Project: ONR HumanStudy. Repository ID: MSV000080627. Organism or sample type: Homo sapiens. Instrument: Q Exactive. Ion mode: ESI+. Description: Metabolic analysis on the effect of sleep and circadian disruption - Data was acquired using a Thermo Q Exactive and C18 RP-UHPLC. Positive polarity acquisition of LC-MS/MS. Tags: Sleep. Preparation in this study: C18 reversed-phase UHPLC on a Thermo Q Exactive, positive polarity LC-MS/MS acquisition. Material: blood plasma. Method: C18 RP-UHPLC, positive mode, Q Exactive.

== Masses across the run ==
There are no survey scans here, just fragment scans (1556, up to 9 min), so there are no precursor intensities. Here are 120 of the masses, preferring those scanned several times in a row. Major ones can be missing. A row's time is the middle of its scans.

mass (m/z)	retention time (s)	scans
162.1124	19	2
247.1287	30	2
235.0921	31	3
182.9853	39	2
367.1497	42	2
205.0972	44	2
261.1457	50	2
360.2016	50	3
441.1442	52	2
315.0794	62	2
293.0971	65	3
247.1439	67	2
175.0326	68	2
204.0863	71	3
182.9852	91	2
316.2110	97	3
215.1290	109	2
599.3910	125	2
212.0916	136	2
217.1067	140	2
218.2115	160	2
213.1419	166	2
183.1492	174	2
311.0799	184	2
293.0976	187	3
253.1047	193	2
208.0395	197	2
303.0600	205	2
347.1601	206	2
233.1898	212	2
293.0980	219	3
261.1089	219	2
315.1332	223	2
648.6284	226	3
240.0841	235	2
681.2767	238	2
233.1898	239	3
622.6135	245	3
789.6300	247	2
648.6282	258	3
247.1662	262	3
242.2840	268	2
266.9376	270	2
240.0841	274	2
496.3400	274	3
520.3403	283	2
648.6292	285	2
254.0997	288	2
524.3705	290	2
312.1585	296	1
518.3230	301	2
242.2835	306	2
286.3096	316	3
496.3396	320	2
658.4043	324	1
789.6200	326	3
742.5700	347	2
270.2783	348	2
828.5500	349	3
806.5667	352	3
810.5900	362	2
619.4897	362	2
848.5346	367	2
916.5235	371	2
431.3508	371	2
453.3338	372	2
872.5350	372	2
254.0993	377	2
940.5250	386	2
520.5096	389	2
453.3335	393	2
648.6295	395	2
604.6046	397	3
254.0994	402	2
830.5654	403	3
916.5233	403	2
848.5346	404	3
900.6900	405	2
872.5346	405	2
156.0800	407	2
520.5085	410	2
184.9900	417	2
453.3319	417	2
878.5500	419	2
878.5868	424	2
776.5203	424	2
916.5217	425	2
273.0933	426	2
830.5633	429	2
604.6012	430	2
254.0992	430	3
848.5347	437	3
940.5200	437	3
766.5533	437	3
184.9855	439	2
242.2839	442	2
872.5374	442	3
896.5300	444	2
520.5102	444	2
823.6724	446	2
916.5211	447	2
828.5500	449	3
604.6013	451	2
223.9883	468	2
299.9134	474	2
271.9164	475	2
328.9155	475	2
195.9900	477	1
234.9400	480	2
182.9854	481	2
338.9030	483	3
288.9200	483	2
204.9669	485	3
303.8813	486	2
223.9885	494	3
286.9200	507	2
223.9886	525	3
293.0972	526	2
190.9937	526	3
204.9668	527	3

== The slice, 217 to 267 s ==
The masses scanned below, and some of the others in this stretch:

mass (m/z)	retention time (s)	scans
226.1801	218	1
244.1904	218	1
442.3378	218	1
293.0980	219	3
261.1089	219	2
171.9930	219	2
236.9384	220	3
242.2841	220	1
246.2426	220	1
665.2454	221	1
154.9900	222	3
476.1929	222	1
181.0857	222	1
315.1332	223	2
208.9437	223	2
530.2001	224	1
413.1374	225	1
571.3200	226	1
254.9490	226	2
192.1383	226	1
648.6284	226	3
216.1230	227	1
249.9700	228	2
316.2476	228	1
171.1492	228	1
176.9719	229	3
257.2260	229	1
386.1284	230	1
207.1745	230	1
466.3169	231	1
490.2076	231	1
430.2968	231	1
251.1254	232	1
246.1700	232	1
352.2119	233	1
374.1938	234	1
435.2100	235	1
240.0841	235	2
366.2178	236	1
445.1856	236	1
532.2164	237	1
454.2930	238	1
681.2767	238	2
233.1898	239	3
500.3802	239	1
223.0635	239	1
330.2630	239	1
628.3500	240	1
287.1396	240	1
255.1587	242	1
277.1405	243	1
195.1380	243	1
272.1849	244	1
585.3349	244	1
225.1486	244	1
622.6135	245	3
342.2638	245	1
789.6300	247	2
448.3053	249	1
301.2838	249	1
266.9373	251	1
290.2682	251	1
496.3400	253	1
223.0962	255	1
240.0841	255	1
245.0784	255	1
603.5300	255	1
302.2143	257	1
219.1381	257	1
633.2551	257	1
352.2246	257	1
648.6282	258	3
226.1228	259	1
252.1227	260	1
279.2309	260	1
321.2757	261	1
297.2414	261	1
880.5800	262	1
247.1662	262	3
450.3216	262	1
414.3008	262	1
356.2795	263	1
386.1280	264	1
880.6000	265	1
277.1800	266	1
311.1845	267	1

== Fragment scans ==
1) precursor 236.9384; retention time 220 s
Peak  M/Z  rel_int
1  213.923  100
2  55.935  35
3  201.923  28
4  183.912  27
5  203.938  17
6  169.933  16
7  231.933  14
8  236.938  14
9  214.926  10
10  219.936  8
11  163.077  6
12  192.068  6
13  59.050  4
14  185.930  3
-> Likely inorganic or metal-containing ion.

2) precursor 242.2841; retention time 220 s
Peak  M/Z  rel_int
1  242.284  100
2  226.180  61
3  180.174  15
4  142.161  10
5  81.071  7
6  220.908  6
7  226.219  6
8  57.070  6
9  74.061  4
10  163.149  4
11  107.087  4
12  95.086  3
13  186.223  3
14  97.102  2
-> Ion formula C16H36N+; adduct and structure open. A better scan would help confirm this.

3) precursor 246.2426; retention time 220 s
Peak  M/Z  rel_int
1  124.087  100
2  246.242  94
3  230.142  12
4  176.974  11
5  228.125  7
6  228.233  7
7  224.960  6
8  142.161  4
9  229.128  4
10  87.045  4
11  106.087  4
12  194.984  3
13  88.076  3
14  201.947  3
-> Best ion formula, uncertain: C14H32NO2+.

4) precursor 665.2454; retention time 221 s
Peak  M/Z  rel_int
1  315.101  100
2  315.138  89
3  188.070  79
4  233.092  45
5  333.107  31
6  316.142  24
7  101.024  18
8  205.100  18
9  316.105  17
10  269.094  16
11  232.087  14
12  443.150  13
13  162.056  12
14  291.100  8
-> Best ion formula, uncertain: C30H42NaO15+. This ion alone may not settle the call.
Fragment ions: 443.150 C18H28NaO11+ | 315.138 C22H19O2+ | 232.087 C17H12O+• | 205.100 C16H13+ | 101.024 C4H5O3+

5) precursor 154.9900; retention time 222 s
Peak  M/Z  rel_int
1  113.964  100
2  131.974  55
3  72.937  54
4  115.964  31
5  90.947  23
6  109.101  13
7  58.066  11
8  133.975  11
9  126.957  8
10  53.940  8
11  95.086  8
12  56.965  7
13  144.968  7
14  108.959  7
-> Likely inorganic or metal-containing ion.

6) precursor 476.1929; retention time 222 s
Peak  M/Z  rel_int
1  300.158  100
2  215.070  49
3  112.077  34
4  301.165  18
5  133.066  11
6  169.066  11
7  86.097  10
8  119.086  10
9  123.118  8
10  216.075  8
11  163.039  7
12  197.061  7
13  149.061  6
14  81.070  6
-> Likely formula C24H29NO9 ([M+H]+, ion C24H30NO9+).
Fragment ions: 301.165 C15H25O6+ | 300.158 C18H22NO3+ | 215.070 C13H11O3+ | 163.039 C9H7O3+ | 123.118 C9H15+ | 119.086 C9H11+ | 86.097 C5H12N+ | 81.070 C6H9+

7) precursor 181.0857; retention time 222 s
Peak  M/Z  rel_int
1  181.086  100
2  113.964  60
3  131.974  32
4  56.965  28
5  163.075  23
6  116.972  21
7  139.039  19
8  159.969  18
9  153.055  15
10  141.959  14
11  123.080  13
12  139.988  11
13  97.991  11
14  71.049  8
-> Ion formula C10H13O3+; adduct and structure open. Much of the strong signal is not assigned to this ion.

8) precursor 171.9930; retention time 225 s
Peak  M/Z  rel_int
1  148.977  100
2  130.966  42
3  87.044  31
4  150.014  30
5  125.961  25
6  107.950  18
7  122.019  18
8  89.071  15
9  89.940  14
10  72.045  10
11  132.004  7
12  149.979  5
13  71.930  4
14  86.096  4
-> Likely inorganic or metal-containing ion. A better scan would help confirm this.

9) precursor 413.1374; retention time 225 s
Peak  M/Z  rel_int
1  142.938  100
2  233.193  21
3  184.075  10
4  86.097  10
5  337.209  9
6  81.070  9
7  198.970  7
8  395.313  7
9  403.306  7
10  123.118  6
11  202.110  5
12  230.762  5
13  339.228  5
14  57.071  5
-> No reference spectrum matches. No confident formula. Low-mass fragments fit 86.097 C5H12N+, 81.070 C6H9+.

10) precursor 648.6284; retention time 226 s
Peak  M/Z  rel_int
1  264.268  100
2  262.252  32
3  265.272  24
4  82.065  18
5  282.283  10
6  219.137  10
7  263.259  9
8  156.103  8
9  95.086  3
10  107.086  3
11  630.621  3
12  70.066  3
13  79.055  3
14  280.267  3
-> Likely formula C42H81NO3 ([M+H]+, ion C42H82NO3+). Class: Sphingolipids.
Fragment ions: 264.268 C18H34N+ | 262.252 C18H32N+ | 219.137 C14H19O2+ | 82.065 C5H8N+

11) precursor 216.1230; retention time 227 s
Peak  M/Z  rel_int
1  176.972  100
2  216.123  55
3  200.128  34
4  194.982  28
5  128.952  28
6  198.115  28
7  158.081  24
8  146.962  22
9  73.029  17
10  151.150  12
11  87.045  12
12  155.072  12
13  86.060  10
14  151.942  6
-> Best ion formula, uncertain: C10H18NO4+. A better scan would help confirm this. Much of the strong signal is not assigned to this ion.

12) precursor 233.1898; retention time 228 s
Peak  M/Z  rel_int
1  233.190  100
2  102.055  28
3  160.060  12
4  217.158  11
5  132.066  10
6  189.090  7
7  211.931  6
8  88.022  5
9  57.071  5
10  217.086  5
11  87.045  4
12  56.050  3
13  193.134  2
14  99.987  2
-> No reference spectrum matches. No confident formula. Low-mass fragments fit 57.071 C4H9+.

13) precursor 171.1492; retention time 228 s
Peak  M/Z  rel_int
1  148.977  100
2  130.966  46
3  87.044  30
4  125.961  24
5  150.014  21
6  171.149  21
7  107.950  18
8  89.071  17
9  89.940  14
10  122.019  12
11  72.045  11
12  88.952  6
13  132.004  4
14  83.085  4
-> Best ion formula, uncertain: C9H19N2O+. Much of the strong signal is not assigned to this ion.

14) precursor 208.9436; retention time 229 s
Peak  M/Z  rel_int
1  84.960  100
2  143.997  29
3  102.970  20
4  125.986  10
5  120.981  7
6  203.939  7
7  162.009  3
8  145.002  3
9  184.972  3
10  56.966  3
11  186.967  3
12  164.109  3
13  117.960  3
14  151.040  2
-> Likely inorganic or metal-containing ion.

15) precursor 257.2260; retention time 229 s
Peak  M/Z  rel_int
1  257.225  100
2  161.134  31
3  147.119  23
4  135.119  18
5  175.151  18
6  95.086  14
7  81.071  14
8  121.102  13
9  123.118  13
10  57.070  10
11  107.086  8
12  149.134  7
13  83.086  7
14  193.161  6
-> Best ion formula, uncertain: C19H29+. A better scan would help confirm this.

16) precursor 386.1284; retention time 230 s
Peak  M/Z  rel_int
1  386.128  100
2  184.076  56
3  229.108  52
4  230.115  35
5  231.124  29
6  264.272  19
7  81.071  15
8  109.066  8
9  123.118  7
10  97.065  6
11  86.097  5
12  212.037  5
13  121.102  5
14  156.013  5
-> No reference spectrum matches. Formula candidates: C13H24NO12+, score 0.52. If C13H24NO12+: fragments: 231.124 C11H19O5+, 229.108 C11H17O5+, 184.076 C12H10NO+, 156.013 C2H6NO7+, 109.066 C7H9O+, 97.065 C6H9O+, 86.097 C5H12N+, 81.071 C6H9+.

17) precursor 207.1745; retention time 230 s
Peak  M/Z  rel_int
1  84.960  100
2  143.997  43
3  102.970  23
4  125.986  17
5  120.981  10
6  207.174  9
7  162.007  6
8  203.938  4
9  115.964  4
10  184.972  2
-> Best ion formula, uncertain: C14H23O+. A better scan would help confirm this. Much of the strong signal is not assigned to this ion.

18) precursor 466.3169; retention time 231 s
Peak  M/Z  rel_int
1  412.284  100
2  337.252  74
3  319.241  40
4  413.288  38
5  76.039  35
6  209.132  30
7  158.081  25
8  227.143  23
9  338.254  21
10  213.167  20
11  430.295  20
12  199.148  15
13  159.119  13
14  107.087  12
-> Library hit: glycocholic acid; C26H43NO6; [M+H]+; C12CC(O)CCC1(C)C1CC(O)C3(C)C(C(C)CCC(=O)NCC(=O)O)CCC3C1C(O)C2.
Fragment ions: 430.295 C26H40NO4+ (2 H2O lost) | 412.284 C26H38NO3+ (3 H2O lost) | 337.252 C24H33O+ | 319.241 C24H31+ | 227.143 C16H19O+ | 209.132 C16H17+ | 199.148 C15H19+ | 158.081 C7H12NO3+ | 76.039 C2H6NO2+

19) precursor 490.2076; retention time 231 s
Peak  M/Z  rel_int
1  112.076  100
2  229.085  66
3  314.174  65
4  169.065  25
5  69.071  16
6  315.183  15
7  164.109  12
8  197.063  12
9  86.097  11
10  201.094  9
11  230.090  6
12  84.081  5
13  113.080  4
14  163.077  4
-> Likely formula C25H31NO9 ([M+H]+, ion C25H32NO9+). Class: Organooxygen compounds.
Chance of each structure for C25H31NO9 [M+H]+: COc1cc(C=CC=CC=CC(=O)N2CCCCC2)ccc1OC1OC(C(=O)O)C(O)C(O)C1O (in silico): 0.15 | something else: 0.85
Fragment ions: 315.183 C19H25NO3+• | 314.174 C19H24NO3+ | 229.085 C14H13O3+ | 169.065 C12H9O+ | 112.076 C6H10NO+ | 86.097 C5H12N+ | 84.081 C5H10N+ | 69.071 C5H9+

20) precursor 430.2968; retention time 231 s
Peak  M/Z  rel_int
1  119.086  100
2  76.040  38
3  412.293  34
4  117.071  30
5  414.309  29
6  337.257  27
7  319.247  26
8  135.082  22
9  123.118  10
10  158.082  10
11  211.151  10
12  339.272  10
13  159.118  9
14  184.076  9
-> Elutes with scan 18, and the two masses fit one molecule, C26H43NO6, as [M+H]+ there and [M+H-2H2O]+ here. That would make the ion C26H40NO4+.

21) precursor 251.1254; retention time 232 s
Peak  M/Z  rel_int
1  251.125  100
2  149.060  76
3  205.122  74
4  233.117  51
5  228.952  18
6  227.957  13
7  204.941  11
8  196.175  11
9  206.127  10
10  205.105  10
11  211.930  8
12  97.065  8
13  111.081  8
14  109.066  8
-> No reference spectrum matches. No confident formula. Low-mass fragments fit 111.081 C7H11O+, 97.065 C6H9O+.

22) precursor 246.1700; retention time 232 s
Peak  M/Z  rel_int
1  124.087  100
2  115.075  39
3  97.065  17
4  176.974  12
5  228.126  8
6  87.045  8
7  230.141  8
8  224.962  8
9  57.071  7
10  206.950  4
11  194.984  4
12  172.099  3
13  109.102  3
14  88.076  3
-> Likely formula C12H20O4 ([M+NH4]+, ion C12H24NO4+).

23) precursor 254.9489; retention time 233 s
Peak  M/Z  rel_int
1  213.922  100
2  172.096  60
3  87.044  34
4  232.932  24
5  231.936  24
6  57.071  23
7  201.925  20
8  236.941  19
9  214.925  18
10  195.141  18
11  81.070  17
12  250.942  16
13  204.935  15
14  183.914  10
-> Likely inorganic or metal-containing ion. A better scan would help confirm this.

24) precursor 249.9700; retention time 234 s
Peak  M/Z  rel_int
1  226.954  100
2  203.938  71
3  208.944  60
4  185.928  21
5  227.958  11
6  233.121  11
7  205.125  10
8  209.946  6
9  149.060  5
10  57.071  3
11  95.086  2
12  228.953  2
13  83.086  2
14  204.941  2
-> Likely inorganic or metal-containing ion.

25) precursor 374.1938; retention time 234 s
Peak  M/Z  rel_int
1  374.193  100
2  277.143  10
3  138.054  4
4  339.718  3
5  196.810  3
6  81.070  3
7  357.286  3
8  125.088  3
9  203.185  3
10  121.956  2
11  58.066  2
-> Best ion formula, uncertain: C19H29NNaO5+. A better scan would help confirm this.
Chance of each structure for C19H29NO5 [M+Na]+: dipivefrin, CNCC(O)c1ccc(OC(=O)C(C)(C)C)c(OC(=O)C(C)(C)C)c1: 0.34 | something else: 0.66
Fragment ions: 374.193 C19H29NNaO5+ precursor | 277.143 C16H21O4+ (C3H8NNaO lost) | 138.054 C7H8NO2+ | 81.070 C6H9+ | 58.066 C3H8N+

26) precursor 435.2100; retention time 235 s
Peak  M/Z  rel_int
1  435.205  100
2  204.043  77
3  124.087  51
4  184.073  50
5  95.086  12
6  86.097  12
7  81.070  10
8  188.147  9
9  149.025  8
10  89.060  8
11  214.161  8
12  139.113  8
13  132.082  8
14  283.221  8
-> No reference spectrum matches. No confident formula. Low-mass fragments fit 95.086 C7H11+, 89.060 C4H9O2+, 86.097 C5H12N+, 81.070 C6H9+.

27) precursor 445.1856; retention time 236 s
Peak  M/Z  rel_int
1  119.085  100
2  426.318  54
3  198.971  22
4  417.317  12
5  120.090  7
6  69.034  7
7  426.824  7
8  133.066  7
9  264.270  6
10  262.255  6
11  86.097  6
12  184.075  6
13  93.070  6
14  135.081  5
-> Likely formula C24H28O8 ([M+H]+, ion C24H29O8+). A better scan would help confirm this.
Fragment ions: 119.085 C9H11+ | 93.070 C7H9+ | 69.034 C4H5O+

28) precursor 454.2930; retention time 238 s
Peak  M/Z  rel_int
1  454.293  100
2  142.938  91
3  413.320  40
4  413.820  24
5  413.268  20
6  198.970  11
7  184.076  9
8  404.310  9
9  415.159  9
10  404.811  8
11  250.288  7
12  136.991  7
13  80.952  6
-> Ion formula C26H41NNaO4+; adduct and structure open. This ion alone may not settle the call. Much of the strong signal is not assigned to this ion.

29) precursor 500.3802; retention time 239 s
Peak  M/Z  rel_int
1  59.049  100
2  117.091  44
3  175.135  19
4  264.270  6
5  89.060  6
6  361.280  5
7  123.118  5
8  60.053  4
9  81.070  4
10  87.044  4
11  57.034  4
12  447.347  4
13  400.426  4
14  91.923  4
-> [M+NH4]+ of C24H50O9; best candidate, uncertain: PPG (8), CC(O)COC(C)COC(C)COC(C)COC(C)COC(C)COC(C)COC(C)CO. Class: Organooxygen compounds.
Chance of each structure for C24H50O9 [M+NH4]+: PPG (8), CC(O)COC(C)COC(C)COC(C)COC(C)COC(C)COC(C)COC(C)CO: 0.70 | CC(O)COC(C)COC(C)COC(C)COCC(C)OCC(C)OCC(C)OCC(C)O: 0.06 | something else: 0.24
Fragment ions: 175.135 C12H17N+• | 117.091 C6H13O2+ | 89.060 C4H9O2+ | 81.070 C6H9+ | 59.049 C3H7O+

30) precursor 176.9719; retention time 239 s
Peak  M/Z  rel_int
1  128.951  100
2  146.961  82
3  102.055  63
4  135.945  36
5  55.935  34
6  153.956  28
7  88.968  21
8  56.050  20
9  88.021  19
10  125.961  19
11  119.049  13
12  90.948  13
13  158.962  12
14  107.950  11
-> Likely inorganic or metal-containing ion.

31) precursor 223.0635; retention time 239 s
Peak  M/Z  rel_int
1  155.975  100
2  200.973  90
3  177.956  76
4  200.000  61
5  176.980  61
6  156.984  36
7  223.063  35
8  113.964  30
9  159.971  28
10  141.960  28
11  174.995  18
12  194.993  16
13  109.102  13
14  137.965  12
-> Likely inorganic or metal-containing ion. A better scan would help confirm this.

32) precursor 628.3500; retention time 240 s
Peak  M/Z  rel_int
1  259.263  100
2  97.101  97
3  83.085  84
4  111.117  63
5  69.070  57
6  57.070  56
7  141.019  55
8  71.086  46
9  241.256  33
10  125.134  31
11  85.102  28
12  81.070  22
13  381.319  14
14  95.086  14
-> Likely formula C28H50O14 ([M+NH4]+, ion C28H54NO14+). Class: Fatty Acyls.
Fragment ions: 259.263 C16H35O2+ | 141.019 C6H5O4+ | 111.117 C8H15+ | 97.101 C7H13+ | 95.086 C7H11+ | 85.102 C6H13+ | 83.085 C6H11+ | 81.070 C6H9+ | 71.086 C5H11+ | 69.070 C5H9+ | 57.070 C4H9+

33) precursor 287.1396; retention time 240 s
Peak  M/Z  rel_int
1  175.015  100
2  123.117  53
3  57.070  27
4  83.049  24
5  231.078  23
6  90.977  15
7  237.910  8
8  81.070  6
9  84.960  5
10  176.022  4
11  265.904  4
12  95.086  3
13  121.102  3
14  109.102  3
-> Likely formula C14H23O4P ([M+H]+, ion C14H24O4P+). A better scan would help confirm this.
Chance of each structure for C14H23O4P [M+H]+: (3,5-ditert-butylphenyl) dihydrogen phosphate, CC(C)(C)c1cc(OP(=O)(O)O)cc(C(C)(C)C)c1: 0.05 | (2,4-ditert-butylphenyl) dihydrogen phosphate, CC(C)(C)c1ccc(OP(=O)(O)O)c(C(C)(C)C)c1: 0.04 | dibutyl phenyl phosphate, CCCCOP(=O)(OCCCC)Oc1ccccc1: 0.04 | something else: 0.87
Fragment ions: 231.078 C10H16O4P+ (C4H8 lost) | 175.015 C6H8O4P+ | 123.117 C9H15+ | 83.049 C5H7O+ | 81.070 C6H9+ | 57.070 C4H9+

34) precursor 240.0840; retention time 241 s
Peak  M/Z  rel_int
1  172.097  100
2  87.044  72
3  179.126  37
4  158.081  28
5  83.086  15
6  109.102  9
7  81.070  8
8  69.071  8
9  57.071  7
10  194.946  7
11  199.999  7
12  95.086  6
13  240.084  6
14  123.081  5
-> Likely formula C11H13NO5 ([M+H]+, ion C11H14NO5+).
Fragment ions: 240.084 C11H14NO5+ precursor | 158.081 C7H12NO3+ (C4H2O2 lost) | 123.081 C8H11O+ | 95.086 C7H11+ | 87.044 C4H7O2+ | 83.086 C6H11+ | 81.070 C6H9+ | 69.071 C5H9+ | 57.071 C4H9+

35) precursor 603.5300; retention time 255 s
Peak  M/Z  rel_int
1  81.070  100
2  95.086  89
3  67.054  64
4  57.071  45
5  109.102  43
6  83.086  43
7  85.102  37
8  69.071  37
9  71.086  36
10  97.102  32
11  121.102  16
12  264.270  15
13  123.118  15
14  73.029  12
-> Likely formula C39H72O5 ([M+H-H2O]+, ion C39H71O4+).
Fragment ions: 123.118 C9H15+ | 121.102 C9H13+ | 97.102 C7H13+ | 95.086 C7H11+ | 85.102 C6H13+ | 83.086 C6H11+ | 81.070 C6H9+ | 73.029 C3H5O2+ | 71.086 C5H11+ | 69.071 C5H9+ | 67.054 C5H7+ | 57.071 C4H9+

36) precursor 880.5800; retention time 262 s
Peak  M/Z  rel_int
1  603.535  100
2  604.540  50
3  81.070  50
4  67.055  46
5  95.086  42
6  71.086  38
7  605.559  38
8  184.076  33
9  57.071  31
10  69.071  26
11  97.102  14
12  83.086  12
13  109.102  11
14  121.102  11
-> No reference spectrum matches. No confident formula. Low-mass fragments fit 109.102 C8H13+, 97.102 C7H13+, 95.086 C7H11+, 83.086 C6H11+, 81.070 C6H9+, 71.086 C5H11+, 69.071 C5H9+, 67.055 C5H7+, 57.071 C4H9+.

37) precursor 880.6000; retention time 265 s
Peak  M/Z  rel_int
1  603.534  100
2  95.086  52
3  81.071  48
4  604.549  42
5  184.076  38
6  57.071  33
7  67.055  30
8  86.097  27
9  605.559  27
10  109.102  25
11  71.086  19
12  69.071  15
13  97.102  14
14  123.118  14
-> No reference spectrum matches. No confident formula. Low-mass fragments fit 123.118 C9H15+, 97.102 C7H13+, 95.086 C7H11+, 86.097 C5H12N+, 81.071 C6H9+, 71.086 C5H11+, 69.071 C5H9+, 67.055 C5H7+, 57.071 C4H9+.

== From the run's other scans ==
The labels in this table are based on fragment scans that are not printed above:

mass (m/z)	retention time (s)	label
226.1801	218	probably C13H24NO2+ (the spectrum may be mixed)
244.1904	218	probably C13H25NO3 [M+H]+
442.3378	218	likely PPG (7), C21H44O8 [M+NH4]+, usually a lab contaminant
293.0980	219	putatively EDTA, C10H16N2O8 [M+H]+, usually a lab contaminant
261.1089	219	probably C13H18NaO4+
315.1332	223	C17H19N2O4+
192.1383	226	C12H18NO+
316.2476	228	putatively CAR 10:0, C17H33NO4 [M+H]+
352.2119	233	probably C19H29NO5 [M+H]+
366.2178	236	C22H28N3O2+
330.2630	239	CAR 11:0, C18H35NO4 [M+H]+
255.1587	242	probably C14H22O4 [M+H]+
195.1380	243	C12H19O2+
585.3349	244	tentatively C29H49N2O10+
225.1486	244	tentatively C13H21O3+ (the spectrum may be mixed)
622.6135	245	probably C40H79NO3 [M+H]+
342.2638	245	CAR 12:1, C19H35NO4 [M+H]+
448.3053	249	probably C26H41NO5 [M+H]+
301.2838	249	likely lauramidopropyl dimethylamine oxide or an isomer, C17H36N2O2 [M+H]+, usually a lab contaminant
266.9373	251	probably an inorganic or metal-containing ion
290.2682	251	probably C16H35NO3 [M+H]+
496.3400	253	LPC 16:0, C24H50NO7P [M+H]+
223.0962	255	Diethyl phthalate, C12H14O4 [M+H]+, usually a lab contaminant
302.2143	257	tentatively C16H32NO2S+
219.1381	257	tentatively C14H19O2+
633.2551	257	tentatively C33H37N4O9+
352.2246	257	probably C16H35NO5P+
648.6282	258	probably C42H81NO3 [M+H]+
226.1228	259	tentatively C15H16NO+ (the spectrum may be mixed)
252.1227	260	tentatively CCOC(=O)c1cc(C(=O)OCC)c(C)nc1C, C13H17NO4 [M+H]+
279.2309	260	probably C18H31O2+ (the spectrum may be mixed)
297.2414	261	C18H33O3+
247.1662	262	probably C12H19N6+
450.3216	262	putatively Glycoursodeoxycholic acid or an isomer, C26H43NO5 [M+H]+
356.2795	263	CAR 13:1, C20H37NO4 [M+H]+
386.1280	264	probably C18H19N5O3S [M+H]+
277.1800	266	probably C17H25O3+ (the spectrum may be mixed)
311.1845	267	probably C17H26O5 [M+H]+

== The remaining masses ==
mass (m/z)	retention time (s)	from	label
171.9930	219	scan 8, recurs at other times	probably an inorganic or metal-containing ion (perhaps background, or a peak's tail)
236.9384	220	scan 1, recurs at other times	probably an inorganic or metal-containing ion (perhaps background, or a peak's tail)
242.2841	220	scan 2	probably C16H36N+
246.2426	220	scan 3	tentatively C14H32NO2+
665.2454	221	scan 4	tentatively C30H42NaO15+
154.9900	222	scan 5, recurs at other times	probably an inorganic or metal-containing ion (perhaps background, or a peak's tail)
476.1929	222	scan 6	probably C24H29NO9 [M+H]+
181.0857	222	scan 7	probably C10H13O3+ (the spectrum may be mixed)
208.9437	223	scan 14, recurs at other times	probably an inorganic or metal-containing ion (perhaps background, or a peak's tail)
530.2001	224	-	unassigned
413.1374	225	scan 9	unassigned
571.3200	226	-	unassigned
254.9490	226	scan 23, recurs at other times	probably an inorganic or metal-containing ion (perhaps background, or a peak's tail)
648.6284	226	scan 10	probably C42H81NO3 [M+H]+
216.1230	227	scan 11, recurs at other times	tentatively C10H18NO4+ (the spectrum may be mixed) (perhaps background, or a peak's tail)
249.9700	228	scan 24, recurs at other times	probably an inorganic or metal-containing ion (perhaps background, or a peak's tail)
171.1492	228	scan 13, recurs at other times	tentatively C9H19N2O+ (the spectrum may be mixed) (perhaps background, or a peak's tail)
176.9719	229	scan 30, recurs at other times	probably an inorganic or metal-containing ion (perhaps background, or a peak's tail)
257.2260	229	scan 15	tentatively C19H29+
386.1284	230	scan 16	unassigned
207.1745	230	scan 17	tentatively C14H23O+ (the spectrum may be mixed)
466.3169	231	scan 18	putatively glycocholic acid, C26H43NO6 [M+H]+
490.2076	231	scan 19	probably C25H31NO9 [M+H]+
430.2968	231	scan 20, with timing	probably [M+H-2H2O]+ of the molecule that gives 466.3169 (putatively glycocholic acid)
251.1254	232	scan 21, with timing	probably [M+Na]+ of the molecule that gives 246.1700 (C12H20O4)
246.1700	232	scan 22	probably C12H20O4 [M+NH4]+
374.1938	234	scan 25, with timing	probably [M+Na]+ of the molecule that gives 352.2119 (C19H29NO5)
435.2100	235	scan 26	unassigned
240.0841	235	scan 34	probably C11H13NO5 [M+H]+
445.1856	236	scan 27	probably C24H28O8 [M+H]+
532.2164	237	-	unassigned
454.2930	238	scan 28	probably C26H41NNaO4+ (the spectrum may be mixed)
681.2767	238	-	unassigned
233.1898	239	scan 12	unassigned
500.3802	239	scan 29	tentatively PPG (8), C24H50O9 [M+NH4]+, usually a lab contaminant
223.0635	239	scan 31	probably an inorganic or metal-containing ion
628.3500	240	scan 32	probably C28H50O14 [M+NH4]+
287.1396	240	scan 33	probably C14H23O4P [M+H]+
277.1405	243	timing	probably [M+Na]+ of the molecule that gives 255.1587 (C14H22O4)
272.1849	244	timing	probably [M+NH4]+ of the molecule that gives 255.1587 (C14H22O4)
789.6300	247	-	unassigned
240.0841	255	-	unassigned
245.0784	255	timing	probably [M+Na]+ of the molecule that gives 223.0962 (Diethyl phthalate), usually a lab contaminant
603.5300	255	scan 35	probably C39H72O5 [M+H-H2O]+
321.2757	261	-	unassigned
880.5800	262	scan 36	unassigned
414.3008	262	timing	probably [M+H-2H2O]+ of the molecule that gives 450.3216 (putatively Glycoursodeoxycholic acid or an isomer)
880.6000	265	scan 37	unassigned

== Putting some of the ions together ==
- At 231 s, 2 masses probably come from one molecule, putatively glycocholic acid (C26H43NO6): 466.3169 [M+H]+ and 430.2968 [M+H-2H2O]+.
- At 232 s, 2 masses probably come from one molecule, C12H20O4: 246.1700 [M+NH4]+ and 251.1254 [M+Na]+.
- At 233 s, 2 masses probably come from one molecule, C19H29NO5: 352.2119 [M+H]+ and 374.1938 [M+Na]+.
- At 242 s, 3 masses probably come from one molecule, C14H22O4: 255.1587 [M+H]+, 277.1405 [M+Na]+ and 272.1849 [M+NH4]+.
- At 255 s, 2 masses probably come from one molecule, Diethyl phthalate (C12H14O4), usually a lab contaminant: 223.0962 [M+H]+ and 245.0784 [M+Na]+.
- At 262 s, 2 masses probably come from one molecule, putatively Glycoursodeoxycholic acid or an isomer (C26H43NO5): 450.3216 [M+H]+ and 414.3008 [M+H-2H2O]+.